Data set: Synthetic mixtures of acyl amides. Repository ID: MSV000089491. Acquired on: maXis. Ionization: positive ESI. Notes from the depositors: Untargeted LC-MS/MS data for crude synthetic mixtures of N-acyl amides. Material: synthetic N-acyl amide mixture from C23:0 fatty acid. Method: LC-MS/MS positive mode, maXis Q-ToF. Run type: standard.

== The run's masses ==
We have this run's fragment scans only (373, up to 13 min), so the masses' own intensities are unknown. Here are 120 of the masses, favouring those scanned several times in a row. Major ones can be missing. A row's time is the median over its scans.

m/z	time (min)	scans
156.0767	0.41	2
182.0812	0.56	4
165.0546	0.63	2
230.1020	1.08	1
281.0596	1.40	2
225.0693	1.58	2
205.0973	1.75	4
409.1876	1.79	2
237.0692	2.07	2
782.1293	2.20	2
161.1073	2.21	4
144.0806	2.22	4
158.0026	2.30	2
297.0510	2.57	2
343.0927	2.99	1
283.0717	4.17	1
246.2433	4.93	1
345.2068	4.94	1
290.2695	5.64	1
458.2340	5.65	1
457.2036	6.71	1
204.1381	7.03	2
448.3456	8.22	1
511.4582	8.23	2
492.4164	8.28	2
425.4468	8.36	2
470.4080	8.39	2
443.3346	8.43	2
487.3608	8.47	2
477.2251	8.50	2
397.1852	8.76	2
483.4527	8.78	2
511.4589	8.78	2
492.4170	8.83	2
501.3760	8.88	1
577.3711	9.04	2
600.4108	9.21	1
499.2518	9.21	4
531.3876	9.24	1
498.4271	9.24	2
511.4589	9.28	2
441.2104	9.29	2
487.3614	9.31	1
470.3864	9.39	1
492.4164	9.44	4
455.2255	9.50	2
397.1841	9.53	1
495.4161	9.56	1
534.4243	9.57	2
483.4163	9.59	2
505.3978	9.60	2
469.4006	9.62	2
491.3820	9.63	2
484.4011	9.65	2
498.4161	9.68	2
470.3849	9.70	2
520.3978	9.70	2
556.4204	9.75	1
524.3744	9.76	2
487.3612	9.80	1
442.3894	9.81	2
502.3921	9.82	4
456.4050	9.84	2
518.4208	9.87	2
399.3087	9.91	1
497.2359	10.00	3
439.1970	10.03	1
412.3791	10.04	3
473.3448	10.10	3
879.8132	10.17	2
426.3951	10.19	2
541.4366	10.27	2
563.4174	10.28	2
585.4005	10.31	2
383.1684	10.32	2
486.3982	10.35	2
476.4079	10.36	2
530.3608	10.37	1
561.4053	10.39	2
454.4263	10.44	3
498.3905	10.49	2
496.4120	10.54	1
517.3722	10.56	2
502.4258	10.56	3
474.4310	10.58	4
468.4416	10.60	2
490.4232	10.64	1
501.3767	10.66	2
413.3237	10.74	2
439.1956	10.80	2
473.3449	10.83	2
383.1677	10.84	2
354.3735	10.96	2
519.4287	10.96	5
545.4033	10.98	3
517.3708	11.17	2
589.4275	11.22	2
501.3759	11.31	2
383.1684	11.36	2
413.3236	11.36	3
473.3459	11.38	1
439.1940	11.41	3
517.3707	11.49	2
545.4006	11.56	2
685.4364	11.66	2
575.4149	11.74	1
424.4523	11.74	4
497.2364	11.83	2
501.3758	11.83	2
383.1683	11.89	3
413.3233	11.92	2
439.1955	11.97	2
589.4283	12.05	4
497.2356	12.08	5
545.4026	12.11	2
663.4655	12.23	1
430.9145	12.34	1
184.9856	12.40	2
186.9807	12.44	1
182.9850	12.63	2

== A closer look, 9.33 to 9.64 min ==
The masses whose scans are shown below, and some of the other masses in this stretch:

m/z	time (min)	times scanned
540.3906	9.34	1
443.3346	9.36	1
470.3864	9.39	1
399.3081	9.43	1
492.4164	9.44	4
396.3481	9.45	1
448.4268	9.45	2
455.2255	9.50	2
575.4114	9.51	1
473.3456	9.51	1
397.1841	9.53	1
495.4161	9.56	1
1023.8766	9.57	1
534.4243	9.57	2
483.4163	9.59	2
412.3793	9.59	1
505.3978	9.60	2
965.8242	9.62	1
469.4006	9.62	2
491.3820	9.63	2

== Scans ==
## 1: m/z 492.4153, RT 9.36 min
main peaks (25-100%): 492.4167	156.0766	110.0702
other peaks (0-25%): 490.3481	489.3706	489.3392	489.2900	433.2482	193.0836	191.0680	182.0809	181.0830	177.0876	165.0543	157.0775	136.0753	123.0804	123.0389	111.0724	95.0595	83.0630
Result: C29H54N3O3+; most likely C29H53N3O3 as [M+H]+. No structure assigned. Estimated probability 0.73. Likely class: Carboxylic acids and derivatives. This scan alone may not settle the call.
Peak formulas, by exact mass:
95.0595 C5H7N2+
110.0702 C5H8N3+
123.0804 C8H11O+
136.0753 C8H10NO+
156.0766 C6H10N3O2+
165.0543 C9H9O3+
182.0809 C9H12NO3+
492.4167 precursor

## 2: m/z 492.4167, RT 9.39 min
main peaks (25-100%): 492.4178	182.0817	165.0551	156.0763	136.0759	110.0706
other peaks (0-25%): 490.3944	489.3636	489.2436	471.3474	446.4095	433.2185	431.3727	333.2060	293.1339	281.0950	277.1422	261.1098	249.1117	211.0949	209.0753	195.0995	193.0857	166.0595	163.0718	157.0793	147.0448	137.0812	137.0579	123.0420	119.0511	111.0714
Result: C29H54N3O3+; most likely C29H53N3O3 as [M+H]+. No structure assigned. Estimated probability 0.78. Likely class: Carboxylic acids and derivatives.
Peak formulas, by exact mass:
110.0706 C5H8N3+
136.0759 C8H10NO+
156.0763 C6H10N3O2+
165.0551 C9H9O3+
182.0817 C9H12NO3+
193.0857 C11H13O3+
446.4095 C28H52N3O+
492.4178 precursor

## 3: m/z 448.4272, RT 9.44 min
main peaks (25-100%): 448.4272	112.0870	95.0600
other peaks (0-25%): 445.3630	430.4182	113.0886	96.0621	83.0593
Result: C28H54N3O+; most likely C28H53N3O as [M+H]+. No structure assigned. Estimated probability 0.99. Likely class: Fatty Acyls.
Peak formulas, by exact mass:
95.0600 C5H7N2+
112.0870 C5H10N3+
448.4272 precursor

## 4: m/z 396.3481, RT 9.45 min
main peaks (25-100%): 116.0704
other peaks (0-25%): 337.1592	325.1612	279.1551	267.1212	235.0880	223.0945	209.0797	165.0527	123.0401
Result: C24H46NO3+; most likely C24H45NO3 as [M+H]+. No structure assigned. Estimated probability 0.82. Likely class: Carboxylic acids and derivatives. This scan alone may not settle the call.
Peak formulas, by exact mass:
116.0704 C5H10NO2+

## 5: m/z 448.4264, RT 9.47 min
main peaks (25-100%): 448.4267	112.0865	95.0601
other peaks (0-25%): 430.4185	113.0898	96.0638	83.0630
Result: C28H54N3O+; most likely C28H53N3O as [M+H]+. No structure assigned. Estimated probability 0.99. Likely class: Fatty Acyls.
Peak formulas, by exact mass:
95.0601 C5H7N2+
112.0865 C5H10N3+
448.4267 precursor

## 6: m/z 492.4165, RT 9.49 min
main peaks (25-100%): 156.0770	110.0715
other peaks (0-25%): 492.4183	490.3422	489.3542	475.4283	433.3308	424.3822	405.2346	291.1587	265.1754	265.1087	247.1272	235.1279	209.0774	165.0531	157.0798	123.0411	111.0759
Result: C29H54N3O3+; most likely C29H53N3O3 as [M+H]+. No structure assigned. Estimated probability 0.73. Likely class: Carboxylic acids and derivatives. This scan alone may not settle the call.
Peak formulas, by exact mass:
110.0715 C5H8N3+
156.0770 C6H10N3O2+
492.4183 precursor

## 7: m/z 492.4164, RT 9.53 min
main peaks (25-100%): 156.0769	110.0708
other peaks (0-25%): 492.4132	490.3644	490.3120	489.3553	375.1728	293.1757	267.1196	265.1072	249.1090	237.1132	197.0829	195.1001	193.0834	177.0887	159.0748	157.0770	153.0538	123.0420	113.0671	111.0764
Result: [M+H]+ of C29H53N3O3; probably CCCCCCCCCCCCCCCCCCCCCCC(=O)NC(Cc1ncc[nH]1)C(=O)O or a near isomer. Estimated probability 0.88. Likely class: Carboxylic acids and derivatives.
Peak formulas, by exact mass:
110.0708 C5H8N3+
153.0538 C8H9O3+
156.0769 C6H10N3O2+
193.0834 C9H11N3O2+•
492.4132 precursor
Structure candidates for C29H53N3O3 [M+H]+, most likely first:
CCCCCCCCCCCCCCCCCCCCCCC(=O)NC(Cc1ncc[nH]1)C(=O)O: 25%
3-(1H-imidazol-5-yl)-2-(tricosanoylamino)propanoic acid, CCCCCCCCCCCCCCCCCCCCCCC(=O)NC(Cc1cnc[nH]1)C(=O)O (in silico): 4%
other: 71%

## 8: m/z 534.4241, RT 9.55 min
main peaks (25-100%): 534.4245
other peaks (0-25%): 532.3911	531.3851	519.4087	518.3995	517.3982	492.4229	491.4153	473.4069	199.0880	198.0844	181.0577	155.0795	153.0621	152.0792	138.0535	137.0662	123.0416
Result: C29H57N3NaO4+; most likely C29H57N3O4 as [M+Na]+. No structure assigned. Estimated probability 0.89. Likely class: Carboxylic acids and derivatives.
Peak formulas, by exact mass:
152.0792 C5H11N3NaO+
155.0795 C5H12N2NaO2+
181.0577 C6H10N2NaO3+
198.0844 C6H13N3NaO3+
473.4069 C28H54N2NaO2+
491.4153 C28H56N2NaO3+
517.3982 C29H54N2NaO4+
534.4245 precursor
Structure candidates for C29H57N3O4 [M+Na]+, most likely first:
5-(carbamoylamino)-2-(tricosanoylamino)pentanoic acid, CCCCCCCCCCCCCCCCCCCCCCC(=O)NC(CCCNC(N)=O)C(=O)O (in silico): 17%
other: 83%

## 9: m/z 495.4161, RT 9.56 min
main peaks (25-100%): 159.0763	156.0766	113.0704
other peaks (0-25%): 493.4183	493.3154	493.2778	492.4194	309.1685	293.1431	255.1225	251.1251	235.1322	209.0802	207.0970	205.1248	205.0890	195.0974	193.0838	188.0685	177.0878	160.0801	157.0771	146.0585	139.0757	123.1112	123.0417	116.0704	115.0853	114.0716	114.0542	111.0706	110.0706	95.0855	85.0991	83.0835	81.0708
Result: Ion formula probably C29H55N2O4+. This ion alone may not settle the call. Estimated probability 0.73.
Peak formulas, by exact mass:
95.0855 C7H11+
113.0704 C5H9N2O+
114.0542 C5H8NO2+
115.0853 C5H11N2O+
116.0704 C5H10NO2+
139.0757 C8H11O2+
159.0763 C6H11N2O3+
235.1322 C14H19O3+

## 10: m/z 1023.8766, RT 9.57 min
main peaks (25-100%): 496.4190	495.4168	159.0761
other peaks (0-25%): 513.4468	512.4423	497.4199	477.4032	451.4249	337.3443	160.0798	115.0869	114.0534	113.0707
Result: Elutes with scan 8, and the two masses fit one molecule, C29H57N3O4, as [M+Na]+ there and [2M+H]+ here. That would make the ion C58H115N6O8+.
Peak formulas, by exact mass:
113.0707 C5H9N2O+
159.0761 C6H11N2O3+

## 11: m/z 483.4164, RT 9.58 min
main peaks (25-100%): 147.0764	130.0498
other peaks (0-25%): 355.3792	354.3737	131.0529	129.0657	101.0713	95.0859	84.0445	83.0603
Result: Composition C28H55N2O4+; not identified further. Estimated probability 1.00. Likely class: Carboxylic acids and derivatives.
Peak formulas, by exact mass:
83.0603 C4H7N2+
84.0445 C4H6NO+
101.0713 C4H9N2O+
129.0657 C5H9N2O2+
130.0498 C5H8NO3+
147.0764 C5H11N2O3+

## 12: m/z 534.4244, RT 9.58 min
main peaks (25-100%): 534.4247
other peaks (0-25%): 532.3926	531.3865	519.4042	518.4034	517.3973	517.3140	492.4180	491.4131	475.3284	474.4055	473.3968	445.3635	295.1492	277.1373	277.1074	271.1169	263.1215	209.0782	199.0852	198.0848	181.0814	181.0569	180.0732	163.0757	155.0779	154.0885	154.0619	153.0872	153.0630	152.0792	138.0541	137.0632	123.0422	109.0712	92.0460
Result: C29H57N3NaO4+; most likely C29H57N3O4 as [M+Na]+. No structure assigned. Estimated probability 0.88. Likely class: Carboxylic acids and derivatives.
Peak formulas, by exact mass:
138.0541 C7H8NO2+
152.0792 C5H11N3NaO+
153.0630 C5H10N2NaO2+
153.0872 C4H13N2O4+
155.0779 C5H12N2NaO2+
180.0732 C6H11N3NaO2+
198.0848 C6H13N3NaO3+
474.4055 C29H52N3O2+
517.3973 C29H54N2NaO4+
534.4247 precursor
Structure candidates for C29H57N3O4 [M+Na]+, most likely first:
5-(carbamoylamino)-2-(tricosanoylamino)pentanoic acid, CCCCCCCCCCCCCCCCCCCCCCC(=O)NC(CCCNC(N)=O)C(=O)O (in silico): 17%
other: 83%

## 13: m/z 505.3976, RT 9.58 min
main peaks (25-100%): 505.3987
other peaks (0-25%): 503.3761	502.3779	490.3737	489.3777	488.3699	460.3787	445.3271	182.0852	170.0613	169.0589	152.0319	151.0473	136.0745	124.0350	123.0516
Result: C28H54N2NaO4+; most likely C28H54N2O4 as [M+Na]+. No structure assigned. Estimated probability 0.99. Likely class: Carboxylic acids and derivatives.
Peak formulas, by exact mass:
136.0745 C8H10NO+
151.0473 C5H8N2NaO2+
152.0319 C5H7NNaO3+
169.0589 C5H10N2NaO3+
445.3271 C26H46NaO4+
488.3699 C28H51NNaO4+
505.3987 precursor
Structure candidates for C28H54N2O4 [M+Na]+, most likely first:
5-amino-5-oxo-2-(tricosanoylamino)pentanoic acid, CCCCCCCCCCCCCCCCCCCCCCC(=O)NC(CCC(N)=O)C(=O)O (in silico): 19%
other: 81%

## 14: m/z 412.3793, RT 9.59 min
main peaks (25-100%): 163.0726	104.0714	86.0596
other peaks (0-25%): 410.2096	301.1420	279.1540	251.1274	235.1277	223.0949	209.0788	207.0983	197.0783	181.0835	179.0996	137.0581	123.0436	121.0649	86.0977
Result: Tentatively Tricosanoylglycine, CCCCCCCCCCCCCCCCCCCCCCC(=O)NCC(=O)O or a related isomer (C25H49NO3, [M+H]+).

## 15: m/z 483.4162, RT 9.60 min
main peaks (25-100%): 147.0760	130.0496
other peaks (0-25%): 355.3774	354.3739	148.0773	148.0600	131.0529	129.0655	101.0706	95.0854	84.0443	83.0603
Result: Elutes with scan 13, and together they fit one molecule, C28H54N2O4, as [M+Na]+ there and [M+H]+ here. So this ion is probably C28H55N2O4+.
Peak formulas, by exact mass:
83.0603 C4H7N2+
84.0443 C4H6NO+
101.0706 C4H9N2O+
129.0655 C5H9N2O2+
130.0496 C5H8NO3+
147.0760 C5H11N2O3+

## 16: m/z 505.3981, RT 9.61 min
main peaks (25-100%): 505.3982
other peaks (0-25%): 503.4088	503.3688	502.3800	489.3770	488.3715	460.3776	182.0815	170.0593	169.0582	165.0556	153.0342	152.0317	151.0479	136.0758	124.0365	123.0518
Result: C28H54N2NaO4+; most likely C28H54N2O4 as [M+Na]+. No structure assigned. Estimated probability 0.98. Likely class: Carboxylic acids and derivatives.
Peak formulas, by exact mass:
124.0365 C4H7NNaO2+
136.0758 C8H10NO+
151.0479 C5H8N2NaO2+
152.0317 C5H7NNaO3+
169.0582 C5H10N2NaO3+
182.0815 C9H12NO3+
488.3715 C28H51NNaO4+
505.3982 precursor
Structure candidates for C28H54N2O4 [M+Na]+, most likely first:
5-amino-5-oxo-2-(tricosanoylamino)pentanoic acid, CCCCCCCCCCCCCCCCCCCCCCC(=O)NC(CCC(N)=O)C(=O)O (in silico): 19%
other: 81%

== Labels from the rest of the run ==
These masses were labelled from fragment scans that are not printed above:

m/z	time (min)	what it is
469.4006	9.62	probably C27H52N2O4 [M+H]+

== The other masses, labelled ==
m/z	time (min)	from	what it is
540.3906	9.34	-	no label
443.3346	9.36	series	probably an ethoxylated polymer, in a series 44.026 Da apart in neutral mass
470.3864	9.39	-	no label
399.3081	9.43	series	probably an ethoxylated polymer, in a series 44.026 Da apart in neutral mass
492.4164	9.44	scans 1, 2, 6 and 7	likely CCCCCCCCCCCCCCCCCCCCCCC(=O)NC(Cc1ncc[nH]1)C(=O)O or an isomer, C29H53N3O3 [M+H]+
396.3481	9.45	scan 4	probably C24H45NO3 [M+H]+
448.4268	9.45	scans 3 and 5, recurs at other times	probably C28H53N3O [M+H]+ (perhaps background, or a peak's tail)
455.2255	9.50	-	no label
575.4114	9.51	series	probably an ethoxylated polymer, in a series 44.026 Da apart in neutral mass
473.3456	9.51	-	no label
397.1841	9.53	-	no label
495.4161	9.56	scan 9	tentatively C29H55N2O4+
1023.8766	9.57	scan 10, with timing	probably [2M+H]+ of the molecule that gives 534.4243 (C29H57N3O4)
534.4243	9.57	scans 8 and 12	probably C29H57N3O4 [M+Na]+
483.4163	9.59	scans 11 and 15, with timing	probably [M+H]+ of the molecule that gives 505.3978 (C28H54N2O4)
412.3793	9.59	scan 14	tentatively Tricosanoylglycine or an isomer, C25H49NO3 [M+H]+
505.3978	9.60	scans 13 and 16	probably C28H54N2O4 [M+Na]+
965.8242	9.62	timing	probably [2M+H]+ of the molecule that gives 505.3978 (C28H54N2O4)
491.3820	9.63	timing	probably [M+Na]+ of the molecule that gives 469.4006 (C27H52N2O4)

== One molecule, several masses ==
- At 9.57 min, 2 masses probably come from one molecule, C29H57N3O4: 534.4243 [M+Na]+ and 1023.8766 [2M+H]+.
- At 9.60 min, 3 masses probably come from one molecule, C28H54N2O4: 505.3978 [M+Na]+, 483.4163 [M+H]+ and 965.8242 [2M+H]+.
- At 9.62 min, 2 masses probably come from one molecule, C27H52N2O4: 469.4006 [M+H]+ and 491.3820 [M+Na]+.